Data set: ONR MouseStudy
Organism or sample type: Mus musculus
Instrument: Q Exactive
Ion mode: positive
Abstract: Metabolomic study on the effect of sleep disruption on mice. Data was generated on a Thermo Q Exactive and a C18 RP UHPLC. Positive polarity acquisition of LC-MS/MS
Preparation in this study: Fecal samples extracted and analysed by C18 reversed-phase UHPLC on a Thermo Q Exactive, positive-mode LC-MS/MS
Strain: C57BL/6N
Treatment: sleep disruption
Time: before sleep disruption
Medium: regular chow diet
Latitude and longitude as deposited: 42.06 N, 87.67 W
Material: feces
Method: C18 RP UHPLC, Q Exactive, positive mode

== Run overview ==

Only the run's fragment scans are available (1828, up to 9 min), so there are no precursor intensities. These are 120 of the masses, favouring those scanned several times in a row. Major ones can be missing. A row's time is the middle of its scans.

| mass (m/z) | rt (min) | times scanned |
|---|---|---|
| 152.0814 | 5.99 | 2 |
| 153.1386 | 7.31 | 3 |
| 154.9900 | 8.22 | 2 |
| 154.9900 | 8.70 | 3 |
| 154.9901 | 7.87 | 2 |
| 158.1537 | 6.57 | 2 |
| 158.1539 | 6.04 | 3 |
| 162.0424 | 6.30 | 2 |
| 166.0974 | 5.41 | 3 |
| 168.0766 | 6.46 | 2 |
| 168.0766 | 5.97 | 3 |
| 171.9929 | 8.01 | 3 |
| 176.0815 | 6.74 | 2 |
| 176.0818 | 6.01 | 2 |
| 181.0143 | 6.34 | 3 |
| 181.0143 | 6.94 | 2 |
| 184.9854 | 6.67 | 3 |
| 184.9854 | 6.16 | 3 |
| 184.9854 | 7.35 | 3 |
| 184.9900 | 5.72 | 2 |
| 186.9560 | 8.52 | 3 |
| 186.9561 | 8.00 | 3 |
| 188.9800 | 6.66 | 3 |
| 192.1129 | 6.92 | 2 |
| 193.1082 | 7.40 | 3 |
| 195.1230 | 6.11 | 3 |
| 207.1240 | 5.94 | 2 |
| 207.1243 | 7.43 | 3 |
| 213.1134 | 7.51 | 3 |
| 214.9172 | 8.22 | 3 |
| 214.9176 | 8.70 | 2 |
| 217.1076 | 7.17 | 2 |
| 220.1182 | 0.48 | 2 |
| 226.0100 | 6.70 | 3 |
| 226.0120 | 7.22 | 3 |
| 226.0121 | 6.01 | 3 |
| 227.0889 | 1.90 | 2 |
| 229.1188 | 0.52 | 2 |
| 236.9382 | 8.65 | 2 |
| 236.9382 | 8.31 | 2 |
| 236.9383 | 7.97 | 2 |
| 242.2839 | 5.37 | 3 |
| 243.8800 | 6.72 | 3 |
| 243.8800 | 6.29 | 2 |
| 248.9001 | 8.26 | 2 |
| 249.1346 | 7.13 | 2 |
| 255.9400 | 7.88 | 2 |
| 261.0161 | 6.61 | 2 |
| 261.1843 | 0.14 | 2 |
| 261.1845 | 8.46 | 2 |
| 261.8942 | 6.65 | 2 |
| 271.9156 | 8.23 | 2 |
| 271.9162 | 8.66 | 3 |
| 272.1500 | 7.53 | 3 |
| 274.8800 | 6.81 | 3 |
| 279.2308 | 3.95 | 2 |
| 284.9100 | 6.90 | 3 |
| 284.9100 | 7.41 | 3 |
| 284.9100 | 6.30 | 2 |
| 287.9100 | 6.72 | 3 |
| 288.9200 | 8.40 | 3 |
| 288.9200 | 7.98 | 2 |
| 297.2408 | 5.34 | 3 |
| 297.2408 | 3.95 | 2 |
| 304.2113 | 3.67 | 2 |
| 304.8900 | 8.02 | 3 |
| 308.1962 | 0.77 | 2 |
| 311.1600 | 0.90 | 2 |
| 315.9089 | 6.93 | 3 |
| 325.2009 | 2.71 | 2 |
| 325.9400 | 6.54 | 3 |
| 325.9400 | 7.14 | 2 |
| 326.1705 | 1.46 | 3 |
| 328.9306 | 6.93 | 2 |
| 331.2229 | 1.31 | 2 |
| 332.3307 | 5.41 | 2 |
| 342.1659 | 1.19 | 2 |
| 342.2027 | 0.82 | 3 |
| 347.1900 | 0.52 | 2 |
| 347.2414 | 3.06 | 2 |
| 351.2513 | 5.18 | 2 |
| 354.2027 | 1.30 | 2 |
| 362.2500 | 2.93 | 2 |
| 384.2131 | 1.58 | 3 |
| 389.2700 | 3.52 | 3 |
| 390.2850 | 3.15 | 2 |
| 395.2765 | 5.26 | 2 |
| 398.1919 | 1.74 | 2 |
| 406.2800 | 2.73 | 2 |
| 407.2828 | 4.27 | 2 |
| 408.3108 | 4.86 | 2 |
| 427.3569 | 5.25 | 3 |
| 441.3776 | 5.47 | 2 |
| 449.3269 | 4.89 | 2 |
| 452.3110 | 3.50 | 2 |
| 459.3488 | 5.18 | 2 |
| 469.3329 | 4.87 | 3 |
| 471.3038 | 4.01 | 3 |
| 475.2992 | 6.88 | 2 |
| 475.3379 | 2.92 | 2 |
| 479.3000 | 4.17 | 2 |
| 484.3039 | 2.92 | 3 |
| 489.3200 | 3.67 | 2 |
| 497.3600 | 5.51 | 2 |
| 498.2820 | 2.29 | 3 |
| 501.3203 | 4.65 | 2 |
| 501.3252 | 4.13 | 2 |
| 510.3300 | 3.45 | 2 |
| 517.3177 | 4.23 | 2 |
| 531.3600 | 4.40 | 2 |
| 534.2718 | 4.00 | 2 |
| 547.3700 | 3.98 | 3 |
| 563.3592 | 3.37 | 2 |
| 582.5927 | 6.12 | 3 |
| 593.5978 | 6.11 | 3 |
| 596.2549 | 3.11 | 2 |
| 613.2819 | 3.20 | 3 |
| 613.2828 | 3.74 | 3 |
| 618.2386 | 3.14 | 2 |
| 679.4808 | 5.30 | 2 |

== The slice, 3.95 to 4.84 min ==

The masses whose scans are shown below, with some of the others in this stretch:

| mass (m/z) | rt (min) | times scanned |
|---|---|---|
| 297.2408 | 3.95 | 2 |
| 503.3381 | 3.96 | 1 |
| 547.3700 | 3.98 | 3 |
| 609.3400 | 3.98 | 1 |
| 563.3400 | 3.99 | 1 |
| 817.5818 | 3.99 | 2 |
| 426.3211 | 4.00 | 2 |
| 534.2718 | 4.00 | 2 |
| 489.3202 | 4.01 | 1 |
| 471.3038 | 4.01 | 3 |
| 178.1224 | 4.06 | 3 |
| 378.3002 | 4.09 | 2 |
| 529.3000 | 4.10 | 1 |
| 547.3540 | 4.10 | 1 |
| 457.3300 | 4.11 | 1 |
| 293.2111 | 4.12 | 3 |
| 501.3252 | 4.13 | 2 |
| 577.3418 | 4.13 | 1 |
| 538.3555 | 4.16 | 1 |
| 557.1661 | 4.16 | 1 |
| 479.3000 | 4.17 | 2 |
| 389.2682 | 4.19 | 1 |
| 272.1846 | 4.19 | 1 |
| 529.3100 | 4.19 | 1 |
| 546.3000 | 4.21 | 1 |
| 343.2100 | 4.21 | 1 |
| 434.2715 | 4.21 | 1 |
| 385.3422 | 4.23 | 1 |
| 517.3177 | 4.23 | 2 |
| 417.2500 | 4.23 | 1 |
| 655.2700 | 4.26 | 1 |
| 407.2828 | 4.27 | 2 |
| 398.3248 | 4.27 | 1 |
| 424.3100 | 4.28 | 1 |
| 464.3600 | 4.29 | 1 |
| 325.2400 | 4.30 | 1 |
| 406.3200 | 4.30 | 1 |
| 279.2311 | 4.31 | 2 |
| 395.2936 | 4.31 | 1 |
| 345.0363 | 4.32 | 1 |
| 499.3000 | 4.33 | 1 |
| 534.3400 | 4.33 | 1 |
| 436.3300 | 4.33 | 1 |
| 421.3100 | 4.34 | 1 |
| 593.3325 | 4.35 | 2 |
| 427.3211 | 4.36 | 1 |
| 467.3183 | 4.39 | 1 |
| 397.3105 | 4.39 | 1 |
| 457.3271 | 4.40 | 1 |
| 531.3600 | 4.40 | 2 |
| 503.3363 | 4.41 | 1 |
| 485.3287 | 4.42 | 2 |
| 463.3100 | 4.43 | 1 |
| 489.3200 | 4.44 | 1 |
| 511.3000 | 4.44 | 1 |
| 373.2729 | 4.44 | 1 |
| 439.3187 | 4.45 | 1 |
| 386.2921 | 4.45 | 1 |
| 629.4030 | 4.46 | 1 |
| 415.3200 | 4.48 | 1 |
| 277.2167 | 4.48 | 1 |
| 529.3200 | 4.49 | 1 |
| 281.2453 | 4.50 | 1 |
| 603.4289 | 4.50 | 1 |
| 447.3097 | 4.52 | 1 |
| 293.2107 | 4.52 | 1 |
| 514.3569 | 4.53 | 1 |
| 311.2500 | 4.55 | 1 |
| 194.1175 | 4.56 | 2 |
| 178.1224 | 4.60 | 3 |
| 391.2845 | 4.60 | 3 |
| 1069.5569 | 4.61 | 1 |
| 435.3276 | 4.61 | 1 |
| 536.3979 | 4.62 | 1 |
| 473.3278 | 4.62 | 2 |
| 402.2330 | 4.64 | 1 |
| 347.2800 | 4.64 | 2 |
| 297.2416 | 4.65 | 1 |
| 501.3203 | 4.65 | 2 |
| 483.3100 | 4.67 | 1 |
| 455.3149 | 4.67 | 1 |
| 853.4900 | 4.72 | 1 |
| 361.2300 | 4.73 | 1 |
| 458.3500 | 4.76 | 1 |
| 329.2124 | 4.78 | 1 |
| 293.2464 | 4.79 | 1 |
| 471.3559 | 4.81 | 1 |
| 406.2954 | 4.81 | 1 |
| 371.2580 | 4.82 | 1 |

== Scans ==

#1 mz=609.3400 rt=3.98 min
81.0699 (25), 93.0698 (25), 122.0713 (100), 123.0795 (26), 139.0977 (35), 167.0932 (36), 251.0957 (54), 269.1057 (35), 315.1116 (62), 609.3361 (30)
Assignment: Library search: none. Formula: undetermined. By mass alone: 93.0698 C7H9+, 81.0699 C6H9+.

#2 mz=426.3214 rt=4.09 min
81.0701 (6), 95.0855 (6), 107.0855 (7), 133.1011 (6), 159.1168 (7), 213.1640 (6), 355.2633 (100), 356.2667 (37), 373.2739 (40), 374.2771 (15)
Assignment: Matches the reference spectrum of cholic acid. Formula C24H40O5, ion [M+NH4]+, structure CC(CCC(=O)O)C1CCC2C3C(O)CC4CC(O)CCC4(C)C3CC(O)C12C. Belongs to Lipids and lipid-like molecules / Steroids and steroid derivatives.
Peaks:
  81.0701: C6H9+
  95.0855: C7H11+
  107.0855: C8H11+
  133.1011: C10H13+
  159.1168: C12H15+
  213.1640: C16H21+
  355.2633: C24H35O2+
  373.2739: C24H37O3+

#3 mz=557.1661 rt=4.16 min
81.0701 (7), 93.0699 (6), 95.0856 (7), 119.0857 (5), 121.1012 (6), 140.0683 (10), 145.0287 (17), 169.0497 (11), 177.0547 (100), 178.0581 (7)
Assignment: C28H29O12+; most likely C28H30O13 as [M+H-H2O]+. No structure assigned. This scan alone may not settle the call. Confidence 0.73.
Peaks:
  81.0701: C6H9+
  93.0699: C7H9+
  95.0856: C7H11+
  119.0857: C9H11+
  145.0287: C9H5O2+
  169.0497: C8H9O4+
  177.0547: C10H9O3+

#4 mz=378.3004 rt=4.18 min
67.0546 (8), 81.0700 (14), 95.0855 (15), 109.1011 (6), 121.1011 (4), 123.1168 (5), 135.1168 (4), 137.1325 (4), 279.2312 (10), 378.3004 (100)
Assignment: The ion is C23H40NO3+. Confidence 0.95.
Peaks:
  67.0546: C5H7+
  81.0700: C6H9+
  95.0855: C7H11+
  109.1011: C8H13+
  123.1168: C9H15+
  135.1168: C10H15+
  137.1325: C10H17+
  279.2312: C18H31O2+
  378.3004: C23H40NO3+ (precursor)

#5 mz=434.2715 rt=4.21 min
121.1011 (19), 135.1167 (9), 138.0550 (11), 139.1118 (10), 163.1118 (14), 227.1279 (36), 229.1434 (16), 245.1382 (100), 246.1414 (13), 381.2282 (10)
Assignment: C21H40NO8+; most likely C21H36O8 as [M+NH4]+. No structure assigned. Confidence 0.91.
Peaks:
  135.1167: C10H15+
  139.1118: C9H15O+
  163.1118: C11H15O+
  227.1279: C12H19O4+
  229.1434: C12H21O4+
  245.1382: C12H21O5+
  381.2282: C21H33O6+

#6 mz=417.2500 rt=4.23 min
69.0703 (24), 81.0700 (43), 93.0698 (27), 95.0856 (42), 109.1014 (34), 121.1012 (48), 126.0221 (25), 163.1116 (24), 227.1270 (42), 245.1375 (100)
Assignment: C21H37O8+; most likely C21H36O8 as [M+H]+. No structure assigned. Confidence 0.90.
Peaks:
  69.0703: C5H9+
  81.0700: C6H9+
  93.0698: C7H9+
  95.0856: C7H11+
  109.1014: C8H13+
  163.1116: C11H15O+
  227.1270: C12H19O4+
  245.1375: C12H21O5+
Possible structures for C21H36O8 [M+H]+ (probability):
  4-O-Methylbotcinolide, CCCCC(O)C=CC(=O)OC1C(C)OC(=O)C(C)C(O)C(C)(OC)C(O)C1C: 13%
  CCCCC(O)C=CC(=O)OC1C(C)OC(C)(C(O)C(C)C(=O)OC)C(O)C1C: 7%
  CCCCCC(O)C=CC(=O)OC1C(C)OC(C)(C(O)C(C)C(=O)O)C(O)C1C (in silico): 4%
  other: 76%

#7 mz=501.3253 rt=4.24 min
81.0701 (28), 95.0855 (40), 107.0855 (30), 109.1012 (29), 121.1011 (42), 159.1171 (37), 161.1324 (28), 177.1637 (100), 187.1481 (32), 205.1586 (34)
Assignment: The ion is C30H45O6+. Confidence 1.00. Likely class: Prenol lipids.
Peaks:
  81.0701: C6H9+
  95.0855: C7H11+
  107.0855: C8H11+
  109.1012: C8H13+
  159.1171: C12H15+
  161.1324: C12H17+
  177.1637: C13H21+
  187.1481: C14H19+
  205.1586: C14H21O+

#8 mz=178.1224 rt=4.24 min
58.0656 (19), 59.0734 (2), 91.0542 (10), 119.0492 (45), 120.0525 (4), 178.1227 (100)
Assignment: The ion is C11H16NO+. Confidence 1.00. Likely class: Benzene and substituted derivatives.
Peaks:
  58.0656: C3H8N+
  91.0542: C7H7+
  119.0492: C8H7O+
  178.1227: C11H16NO+ (precursor)
Possible structures for C11H16NO [M]+ (probability):
  (3-formylphenyl)methyl-trimethylazanium, C[N+](C)(C)Cc1cccc(C=O)c1: 34%
  (2-formylphenyl)methyl-trimethylazanium, C[N+](C)(C)Cc1ccccc1C=O: 27%
  trimethyl(phenacyl)azanium, C[N+](C)(C)CC(=O)c1ccccc1: 16%
  (4-formylphenyl)methyl-trimethylazanium, C[N+](C)(C)Cc1ccc(C=O)cc1: 4%
  other: 19%

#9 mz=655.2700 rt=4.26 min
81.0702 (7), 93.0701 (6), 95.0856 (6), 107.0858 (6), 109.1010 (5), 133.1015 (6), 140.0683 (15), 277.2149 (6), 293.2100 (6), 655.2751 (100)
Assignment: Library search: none. Formula: undetermined. By mass alone: 133.1015 C10H13+, 109.1010 C8H13+, 107.0858 C8H11+, 95.0856 C7H11+, 93.0701 C7H9+, 81.0702 C6H9+.

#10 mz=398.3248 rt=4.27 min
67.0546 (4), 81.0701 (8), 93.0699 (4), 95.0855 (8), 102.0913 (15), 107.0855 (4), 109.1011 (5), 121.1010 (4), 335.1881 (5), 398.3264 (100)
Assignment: The ion is C23H44NO4+. Confidence 0.97.
Peaks:
  67.0546: C5H7+
  81.0701: C6H9+
  93.0699: C7H9+
  95.0855: C7H11+
  102.0913: C5H12NO+
  107.0855: C8H11+
  109.1011: C8H13+
  398.3264: C23H44NO4+ (precursor)

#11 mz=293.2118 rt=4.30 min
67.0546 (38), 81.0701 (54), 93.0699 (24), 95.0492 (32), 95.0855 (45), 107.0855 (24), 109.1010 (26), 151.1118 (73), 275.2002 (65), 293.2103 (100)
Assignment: The ion is C18H29O3+. Confidence 1.00. Likely class: Fatty Acyls.
Peaks:
  67.0546: C5H7+
  81.0701: C6H9+
  93.0699: C7H9+
  95.0492: C6H7O+
  95.0855: C7H11+
  107.0855: C8H11+
  109.1010: C8H13+
  151.1118: C10H15O+
  275.2002: C18H27O2+
  293.2103: C18H29O3+ (precursor)

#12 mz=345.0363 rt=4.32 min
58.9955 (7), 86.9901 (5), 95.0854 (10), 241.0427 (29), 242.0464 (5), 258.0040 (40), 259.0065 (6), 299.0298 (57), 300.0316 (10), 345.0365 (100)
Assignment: C16H13N2O3S2+; most likely C16H12N2O3S2 as [M+H]+. No structure assigned. Confidence 0.91.
Peaks:
  58.9955: C2H3S+
  86.9901: C3H3OS+
  241.0427: C13H9N2OS+
  258.0040: C13H8NOS2+
  299.0298: C15H11N2OS2+
  345.0365: C16H13N2O3S2+ (precursor)
Possible structures for C16H12N2O3S2 [M+H]+ (probability):
  O=C(O)C1CSC(C2=NC3=CC(C=c4cc(O)ccc4=C3)S2)=N1: 8%
  COc1ccc2c(ccc3nc(C4=NC(C(=O)O)CS4)sc32)c1 (in silico): 5%
  other: 87%

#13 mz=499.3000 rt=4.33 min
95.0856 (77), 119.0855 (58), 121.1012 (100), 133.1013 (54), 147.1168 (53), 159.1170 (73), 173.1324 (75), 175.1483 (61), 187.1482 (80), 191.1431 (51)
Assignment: The ion is C30H43O6+. Confidence 1.00. Likely class: Prenol lipids.
Peaks:
  95.0856: C7H11+
  119.0855: C9H11+
  133.1013: C10H13+
  147.1168: C11H15+
  159.1170: C12H15+
  173.1324: C13H17+
  175.1483: C13H19+
  187.1482: C14H19+
  191.1431: C13H19O+

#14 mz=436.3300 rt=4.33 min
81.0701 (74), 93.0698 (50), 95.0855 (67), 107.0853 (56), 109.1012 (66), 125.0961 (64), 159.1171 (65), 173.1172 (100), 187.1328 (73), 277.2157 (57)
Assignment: The ion is C22H46NO7+. Confidence 0.92.
Peaks:
  81.0701: C6H9+
  93.0698: C7H9+
  95.0855: C7H11+
  107.0853: C8H11+
  109.1012: C8H13+
  125.0961: C8H13O+
  159.1171: C12H15+
  173.1172: C9H17O3+
  187.1328: C10H19O3+

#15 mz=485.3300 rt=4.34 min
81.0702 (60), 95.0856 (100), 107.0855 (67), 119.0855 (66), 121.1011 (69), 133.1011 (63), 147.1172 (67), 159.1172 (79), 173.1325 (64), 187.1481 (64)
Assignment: The ion is C30H45O5+. Confidence 1.00. Likely class: Prenol lipids.
Peaks:
  81.0702: C6H9+
  95.0856: C7H11+
  107.0855: C8H11+
  119.0855: C9H11+
  133.1011: C10H13+
  147.1172: C11H15+
  159.1172: C12H15+
  173.1325: C13H17+
  187.1481: C14H19+

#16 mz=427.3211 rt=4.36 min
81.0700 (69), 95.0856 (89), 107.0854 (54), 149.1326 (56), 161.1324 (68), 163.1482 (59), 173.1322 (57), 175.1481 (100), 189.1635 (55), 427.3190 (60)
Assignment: The ion is best explained as C28H43O3+.
Peaks:
  81.0700: C6H9+
  95.0856: C7H11+
  107.0854: C8H11+
  149.1326: C11H17+
  161.1324: C12H17+
  163.1482: C12H19+
  173.1322: C13H17+
  175.1481: C13H19+
  189.1635: C14H21+
  427.3190: C28H43O3+ (precursor)

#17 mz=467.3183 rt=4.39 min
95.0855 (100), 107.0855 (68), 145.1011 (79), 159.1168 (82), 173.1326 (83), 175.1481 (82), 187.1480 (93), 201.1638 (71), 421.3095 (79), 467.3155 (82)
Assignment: The ion is C30H43O4+. Confidence 1.00. Likely class: Prenol lipids.
Peaks:
  95.0855: C7H11+
  107.0855: C8H11+
  145.1011: C11H13+
  159.1168: C12H15+
  173.1326: C13H17+
  175.1481: C13H19+
  187.1480: C14H19+
  201.1638: C15H21+
  421.3095: C29H41O2+
  467.3155: C30H43O4+ (precursor)

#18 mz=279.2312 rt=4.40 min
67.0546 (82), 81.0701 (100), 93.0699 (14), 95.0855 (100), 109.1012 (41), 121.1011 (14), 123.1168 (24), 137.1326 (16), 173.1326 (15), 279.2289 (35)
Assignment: The ion is C18H31O2+. Confidence 1.00.
Peaks:
  67.0546: C5H7+
  81.0701: C6H9+
  93.0699: C7H9+
  95.0855: C7H11+
  109.1012: C8H13+
  123.1168: C9H15+
  137.1326: C10H17+
  279.2289: C18H31O2+ (precursor)

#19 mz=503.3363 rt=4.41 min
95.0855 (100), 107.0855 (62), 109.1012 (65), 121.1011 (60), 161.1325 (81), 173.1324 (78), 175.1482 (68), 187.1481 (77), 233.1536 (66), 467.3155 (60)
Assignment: Formula C30H46O6, ion [M+H]+. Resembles ilexgeninA (CC1CCC2(C(=O)O)CCC3(C)C(=CCC4C5(C)CCC(O)C(C)(C(=O)O)C5CCC43C)C2C1(C)O) but not peak for peak; possibly an isomer. Compound class: Prenol lipids.
Peaks:
  95.0855: C7H11+
  107.0855: C8H11+
  109.1012: C8H13+
  161.1325: C12H17+
  173.1324: C13H17+
  175.1482: C13H19+
  187.1481: C14H19+
  467.3155: C30H43O4+

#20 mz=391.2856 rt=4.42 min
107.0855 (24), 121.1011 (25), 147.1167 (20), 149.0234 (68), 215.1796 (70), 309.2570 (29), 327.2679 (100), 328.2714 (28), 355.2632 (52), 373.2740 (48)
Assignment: Level 3: C24H38O4 | [M+H]+ | 12-Ketolithocholic acid or isomer | CC(CCC(=O)O)C1CCC2C3CCC4CC(O)CCC4(C)C3CC(=O)C12C. (Lipids and lipid-like molecules > Steroids and steroid derivatives).
Peaks:
  107.0855: C8H11+
  147.1167: C11H15+
  215.1796: C16H23+
  309.2570: C23H33+
  327.2679: C23H35O+
  355.2632: C24H35O2+
  373.2740: C24H37O3+

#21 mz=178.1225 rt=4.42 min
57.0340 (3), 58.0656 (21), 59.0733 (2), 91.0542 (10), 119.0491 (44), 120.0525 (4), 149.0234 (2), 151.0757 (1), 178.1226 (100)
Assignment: The ion is C11H16NO+. Confidence 1.00.
Peaks:
  57.0340: C3H5O+
  58.0656: C3H8N+
  91.0542: C7H7+
  119.0491: C8H7O+
  178.1226: C11H16NO+ (precursor)
Possible structures for C11H16NO [M]+ (probability):
  (3-formylphenyl)methyl-trimethylazanium, C[N+](C)(C)Cc1cccc(C=O)c1: 34%
  (2-formylphenyl)methyl-trimethylazanium, C[N+](C)(C)Cc1ccccc1C=O: 27%
  trimethyl(phenacyl)azanium, C[N+](C)(C)CC(=O)c1ccccc1: 16%
  (4-formylphenyl)methyl-trimethylazanium, C[N+](C)(C)Cc1ccc(C=O)cc1: 4%
  other: 19%

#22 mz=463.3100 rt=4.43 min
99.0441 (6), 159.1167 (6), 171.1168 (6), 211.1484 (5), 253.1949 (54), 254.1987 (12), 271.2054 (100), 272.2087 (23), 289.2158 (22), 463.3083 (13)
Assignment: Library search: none. Formula: undetermined. By mass alone: 171.1168 C13H15+, 159.1167 C12H15+.

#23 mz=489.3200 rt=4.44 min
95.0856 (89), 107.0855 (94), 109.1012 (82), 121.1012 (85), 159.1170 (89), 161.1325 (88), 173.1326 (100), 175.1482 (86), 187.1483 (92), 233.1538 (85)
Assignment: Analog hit: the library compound | CC1CCC2(C(=O)O)CCC3(C)C(=CCC4C5(C)C(O)C(O)C(O)C(C)(C)C5CCC43C)C2C1(C)O | [M+H]+ | delta -16.0313 | -CH4. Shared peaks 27, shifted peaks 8. So [M+H]+ of C29H44O6. The link is tentative.
Peaks:
  95.0856: C7H11+
  107.0855: C8H11+
  159.1170: C12H15+
  161.1325: C12H17+
  173.1326: C13H17+
  175.1482: C13H19+
  187.1483: C14H19+

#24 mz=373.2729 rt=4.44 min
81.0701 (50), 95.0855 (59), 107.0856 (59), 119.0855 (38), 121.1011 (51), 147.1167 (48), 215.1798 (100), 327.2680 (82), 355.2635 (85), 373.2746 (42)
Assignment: Tentative composition C24H37O3+. Confidence 0.80.
Peaks:
  81.0701: C6H9+
  95.0855: C7H11+
  107.0856: C8H11+
  119.0855: C9H11+
  147.1167: C11H15+
  215.1798: C16H23+
  327.2680: C23H35O+
  355.2635: C24H35O2+
  373.2746: C24H37O3+ (precursor)

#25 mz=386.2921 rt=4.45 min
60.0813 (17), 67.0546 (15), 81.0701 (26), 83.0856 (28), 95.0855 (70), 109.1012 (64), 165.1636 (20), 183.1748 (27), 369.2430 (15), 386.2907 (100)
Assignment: The ion is C21H40NO5+. Confidence 1.00.
Peaks:
  60.0813: C3H10N+
  67.0546: C5H7+
  81.0701: C6H9+
  83.0856: C6H11+
  95.0855: C7H11+
  109.1012: C8H13+
  165.1636: C12H21+
  183.1748: C12H23O+
  386.2907: C21H40NO5+ (precursor)

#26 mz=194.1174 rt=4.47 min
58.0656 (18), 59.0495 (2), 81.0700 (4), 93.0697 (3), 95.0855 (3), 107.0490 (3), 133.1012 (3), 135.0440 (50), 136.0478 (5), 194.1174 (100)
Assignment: The ion is C11H16NO2+. Confidence 1.00.
Peaks:
  58.0656: C3H8N+
  59.0495: C3H7O+
  81.0700: C6H9+
  93.0697: C7H9+
  95.0855: C7H11+
  107.0490: C7H7O+
  133.1012: C10H13+
  135.0440: C8H7O2+
  194.1174: C11H16NO2+ (precursor)

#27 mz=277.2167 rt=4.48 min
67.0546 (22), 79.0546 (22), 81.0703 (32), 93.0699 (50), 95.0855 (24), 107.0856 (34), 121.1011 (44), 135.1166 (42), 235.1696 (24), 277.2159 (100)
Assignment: The ion is C18H29O2+. Confidence 1.00.
Peaks:
  67.0546: C5H7+
  79.0546: C6H7+
  81.0703: C6H9+
  93.0699: C7H9+
  95.0855: C7H11+
  107.0856: C8H11+
  135.1166: C10H15+
  235.1696: C15H23O2+
  277.2159: C18H29O2+ (precursor)

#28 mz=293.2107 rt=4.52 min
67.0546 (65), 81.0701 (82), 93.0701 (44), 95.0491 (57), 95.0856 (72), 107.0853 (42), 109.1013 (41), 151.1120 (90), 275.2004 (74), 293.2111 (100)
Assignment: The ion is C18H29O3+. Confidence 1.00.
Peaks:
  67.0546: C5H7+
  81.0701: C6H9+
  93.0701: C7H9+
  95.0491: C6H7O+
  95.0856: C7H11+
  107.0853: C8H11+
  109.1013: C8H13+
  151.1120: C10H15O+
  275.2004: C18H27O2+
  293.2111: C18H29O3+ (precursor)

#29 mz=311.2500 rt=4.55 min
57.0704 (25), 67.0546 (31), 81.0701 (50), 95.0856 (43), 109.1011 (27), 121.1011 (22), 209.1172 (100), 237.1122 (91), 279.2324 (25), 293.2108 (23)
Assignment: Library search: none. Formula: undetermined. By mass alone: 109.1011 C8H13+, 95.0856 C7H11+, 81.0701 C6H9+, 67.0546 C5H7+, 57.0704 C4H9+.

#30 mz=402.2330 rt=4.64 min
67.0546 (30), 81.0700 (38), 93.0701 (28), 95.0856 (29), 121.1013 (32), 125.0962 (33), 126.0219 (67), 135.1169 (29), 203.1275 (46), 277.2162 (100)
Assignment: A weak lead: FA 18:3;O amide of taurine, C20H35NO5S, [M+H]+. Confidence 0.60.
Peaks:
  67.0546: C5H7+
  81.0700: C6H9+
  93.0701: C7H9+
  95.0856: C7H11+
  125.0962: C8H13O+
  126.0219: C2H8NO3S+
  135.1169: C10H15+
  203.1275: C10H19O4+
  277.2162: C18H29O2+

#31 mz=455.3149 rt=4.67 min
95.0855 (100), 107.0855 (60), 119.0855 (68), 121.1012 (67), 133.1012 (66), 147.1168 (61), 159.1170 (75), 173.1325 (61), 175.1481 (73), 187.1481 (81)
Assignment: The ion is C29H43O4+. Confidence 1.00.
Peaks:
  95.0855: C7H11+
  107.0855: C8H11+
  119.0855: C9H11+
  133.1012: C10H13+
  147.1168: C11H15+
  159.1170: C12H15+
  173.1325: C13H17+
  175.1481: C13H19+
  187.1481: C14H19+

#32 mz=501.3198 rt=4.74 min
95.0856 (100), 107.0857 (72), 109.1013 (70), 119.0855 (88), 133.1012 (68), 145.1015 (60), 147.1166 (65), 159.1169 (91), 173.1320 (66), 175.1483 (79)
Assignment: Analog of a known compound (CC1(C(=O)O)CCC2(C)CCC3(C)C(=C2C1)CC(=O)C1C2(C)CCC(=O)C(C)(C)C2CCC13C); mass difference +31.9898, +O2. (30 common, 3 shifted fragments) Formula C30H44O6, [M+H]+. The formula is firmer than the structure.
Peaks:
  95.0856: C7H11+
  107.0857: C8H11+
  109.1013: C8H13+
  119.0855: C9H11+
  133.1012: C10H13+
  145.1015: C11H13+
  147.1166: C11H15+
  159.1169: C12H15+
  173.1320: C13H17+
  175.1483: C13H19+

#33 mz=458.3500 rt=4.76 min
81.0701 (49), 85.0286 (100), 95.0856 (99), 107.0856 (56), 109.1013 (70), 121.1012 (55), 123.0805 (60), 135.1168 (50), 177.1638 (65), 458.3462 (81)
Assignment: A weak lead: CAR 18:1;O2, C25H47NO6, [M+H]+. This scan alone may not settle the call. Confidence 0.54.
Peaks:
  81.0701: C6H9+
  85.0286: C4H5O2+
  95.0856: C7H11+
  107.0856: C8H11+
  109.1013: C8H13+
  123.0805: C8H11O+
  135.1168: C10H15+
  177.1638: C13H21+
  458.3462: C25H48NO6+ (precursor)

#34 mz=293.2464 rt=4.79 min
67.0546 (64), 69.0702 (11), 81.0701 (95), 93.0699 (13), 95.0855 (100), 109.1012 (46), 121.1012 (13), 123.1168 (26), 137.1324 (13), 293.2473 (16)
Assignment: The ion is C19H33O2+. Confidence 1.00. Likely class: Fatty Acyls.
Peaks:
  67.0546: C5H7+
  69.0702: C5H9+
  81.0701: C6H9+
  93.0699: C7H9+
  95.0855: C7H11+
  109.1012: C8H13+
  123.1168: C9H15+
  137.1324: C10H17+
  293.2473: C19H33O2+ (precursor)

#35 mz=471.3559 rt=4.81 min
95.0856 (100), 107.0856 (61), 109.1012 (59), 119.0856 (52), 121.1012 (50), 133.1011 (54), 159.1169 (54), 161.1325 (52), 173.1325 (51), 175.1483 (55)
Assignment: Formula only (level 4): ion C29H47N2O3+; adduct uncertain.
Peaks:
  95.0856: C7H11+
  107.0856: C8H11+
  109.1012: C8H13+
  119.0856: C9H11+
  133.1011: C10H13+
  159.1169: C12H15+
  161.1325: C12H17+
  173.1325: C13H17+
  175.1483: C13H19+

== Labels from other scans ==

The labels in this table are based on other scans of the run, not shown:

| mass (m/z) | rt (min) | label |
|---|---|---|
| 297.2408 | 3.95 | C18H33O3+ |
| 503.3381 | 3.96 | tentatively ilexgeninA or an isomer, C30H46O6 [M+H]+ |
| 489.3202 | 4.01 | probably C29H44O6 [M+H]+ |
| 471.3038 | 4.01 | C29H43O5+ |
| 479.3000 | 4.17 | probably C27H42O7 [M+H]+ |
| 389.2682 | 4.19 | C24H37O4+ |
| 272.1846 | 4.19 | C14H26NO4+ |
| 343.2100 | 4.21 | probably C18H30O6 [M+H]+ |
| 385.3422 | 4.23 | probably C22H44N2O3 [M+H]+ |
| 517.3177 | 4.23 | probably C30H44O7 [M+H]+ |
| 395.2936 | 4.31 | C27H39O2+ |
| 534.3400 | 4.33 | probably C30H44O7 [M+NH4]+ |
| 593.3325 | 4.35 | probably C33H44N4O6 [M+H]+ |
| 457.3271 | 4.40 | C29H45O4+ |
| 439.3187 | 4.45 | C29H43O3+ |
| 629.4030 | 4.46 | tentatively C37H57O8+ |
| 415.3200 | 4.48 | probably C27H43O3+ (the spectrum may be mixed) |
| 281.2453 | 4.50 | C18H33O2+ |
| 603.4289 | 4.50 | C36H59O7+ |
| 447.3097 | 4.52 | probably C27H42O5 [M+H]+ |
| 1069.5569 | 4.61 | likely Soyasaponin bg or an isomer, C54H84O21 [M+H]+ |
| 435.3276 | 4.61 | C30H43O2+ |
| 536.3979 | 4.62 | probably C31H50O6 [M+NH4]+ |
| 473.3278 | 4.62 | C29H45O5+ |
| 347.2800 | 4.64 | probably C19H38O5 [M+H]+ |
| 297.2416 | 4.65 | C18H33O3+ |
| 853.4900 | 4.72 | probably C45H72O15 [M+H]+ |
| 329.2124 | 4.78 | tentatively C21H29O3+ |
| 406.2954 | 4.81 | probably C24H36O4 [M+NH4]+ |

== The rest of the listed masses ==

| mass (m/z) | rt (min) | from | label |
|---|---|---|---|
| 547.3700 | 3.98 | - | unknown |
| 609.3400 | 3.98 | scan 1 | unknown |
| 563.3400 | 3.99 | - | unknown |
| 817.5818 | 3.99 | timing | probably [2M+H]+ of the molecule that gives 426.3211 (putatively cholic acid) |
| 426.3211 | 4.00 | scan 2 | putatively cholic acid, C24H40O5 [M+NH4]+ |
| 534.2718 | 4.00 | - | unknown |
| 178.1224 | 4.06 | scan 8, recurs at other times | C11H16NO+ (perhaps background, or a peak's tail) |
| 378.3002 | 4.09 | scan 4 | C23H40NO3+ |
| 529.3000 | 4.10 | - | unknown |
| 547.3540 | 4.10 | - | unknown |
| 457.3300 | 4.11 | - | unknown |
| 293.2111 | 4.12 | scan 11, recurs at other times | C18H29O3+ (perhaps background, or a peak's tail) |
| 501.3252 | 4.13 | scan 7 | C30H45O6+ |
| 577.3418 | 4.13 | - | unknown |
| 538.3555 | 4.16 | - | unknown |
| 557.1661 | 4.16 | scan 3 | probably C28H30O13 [M+H-H2O]+ |
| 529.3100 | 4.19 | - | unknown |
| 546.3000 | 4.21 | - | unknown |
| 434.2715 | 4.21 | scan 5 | probably C21H36O8 [M+NH4]+ |
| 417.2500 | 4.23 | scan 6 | probably C21H36O8 [M+H]+ |
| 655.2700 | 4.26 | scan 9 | unknown |
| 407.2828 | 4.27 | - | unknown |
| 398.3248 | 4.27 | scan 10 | C23H44NO4+ |
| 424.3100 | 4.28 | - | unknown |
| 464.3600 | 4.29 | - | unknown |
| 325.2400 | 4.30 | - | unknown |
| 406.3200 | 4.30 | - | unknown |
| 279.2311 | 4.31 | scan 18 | C18H31O2+ |
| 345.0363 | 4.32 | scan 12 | probably C16H12N2O3S2 [M+H]+ |
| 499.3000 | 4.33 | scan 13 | C30H43O6+ |
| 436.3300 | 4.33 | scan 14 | C22H46NO7+ |
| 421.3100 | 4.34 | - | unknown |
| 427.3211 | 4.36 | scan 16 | C28H43O3+ |
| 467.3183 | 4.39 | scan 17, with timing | probably [M+H-2H2O]+ of the molecule that gives 503.3363 (tentatively ilexgeninA or an isomer) |
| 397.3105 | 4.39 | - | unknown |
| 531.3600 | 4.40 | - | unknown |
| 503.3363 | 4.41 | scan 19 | tentatively ilexgeninA or an isomer, C30H46O6 [M+H]+ |
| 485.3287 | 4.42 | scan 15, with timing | probably [M+H-H2O]+ of the molecule that gives 503.3363 (tentatively ilexgeninA or an isomer) |
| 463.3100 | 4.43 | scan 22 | unknown |
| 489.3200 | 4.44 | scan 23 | probably C29H44O6 [M+H]+ |
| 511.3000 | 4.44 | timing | probably [M+Na]+ of the molecule that gives 489.3200 (C29H44O6) |
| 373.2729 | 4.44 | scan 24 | tentatively C24H37O3+ |
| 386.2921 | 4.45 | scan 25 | C21H40NO5+ |
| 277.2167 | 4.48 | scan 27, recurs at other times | C18H29O2+ (perhaps background, or a peak's tail) |
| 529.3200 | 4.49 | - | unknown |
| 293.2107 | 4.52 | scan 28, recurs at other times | C18H29O3+ (perhaps background, or a peak's tail) |
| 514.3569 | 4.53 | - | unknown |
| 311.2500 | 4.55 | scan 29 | unknown |
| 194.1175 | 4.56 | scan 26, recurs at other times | C11H16NO2+ (perhaps background, or a peak's tail) |
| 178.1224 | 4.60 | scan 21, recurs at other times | C11H16NO+ (perhaps background, or a peak's tail) |
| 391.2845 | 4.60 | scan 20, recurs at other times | tentatively 12-Ketolithocholic acid or an isomer, C24H38O4 [M+H]+ (perhaps background, or a peak's tail) |
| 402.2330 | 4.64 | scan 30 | tentatively FA 18:3;O amide of taurine, C20H35NO5S [M+H]+ |
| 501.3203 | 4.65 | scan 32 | probably C30H44O6 [M+H]+ |
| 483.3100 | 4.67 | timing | probably [M+H-H2O]+ of the molecule that gives 501.3203 (C30H44O6) |
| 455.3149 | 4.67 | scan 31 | C29H43O4+ |
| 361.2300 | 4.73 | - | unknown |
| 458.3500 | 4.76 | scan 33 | tentatively CAR 18:1;O2, C25H47NO6 [M+H]+ |
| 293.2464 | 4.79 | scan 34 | C19H33O2+ |
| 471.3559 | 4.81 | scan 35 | C29H47N2O3+ |
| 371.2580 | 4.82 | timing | probably [M+H-H2O]+ of the molecule that gives 406.2954 (C24H36O4) |

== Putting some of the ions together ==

- At 4.00 min, 2 masses probably come from one molecule, putatively cholic acid (C24H40O5): 426.3211 [M+NH4]+ and 817.5818 [2M+H]+.
- At 4.41 min, 3 masses probably come from one molecule, tentatively ilexgeninA or an isomer (C30H46O6): 503.3363 [M+H]+, 485.3287 [M+H-H2O]+ and 467.3183 [M+H-2H2O]+.
- At 4.44 min, 2 masses probably come from one molecule, C29H44O6: 489.3200 [M+H]+ and 511.3000 [M+Na]+.
- At 4.65 min, 2 masses probably come from one molecule, C30H44O6: 501.3203 [M+H]+ and 483.3100 [M+H-H2O]+.
- At 4.81 min, 2 masses probably come from one molecule, C24H36O4: 406.2954 [M+NH4]+ and 371.2580 [M+H-H2O]+.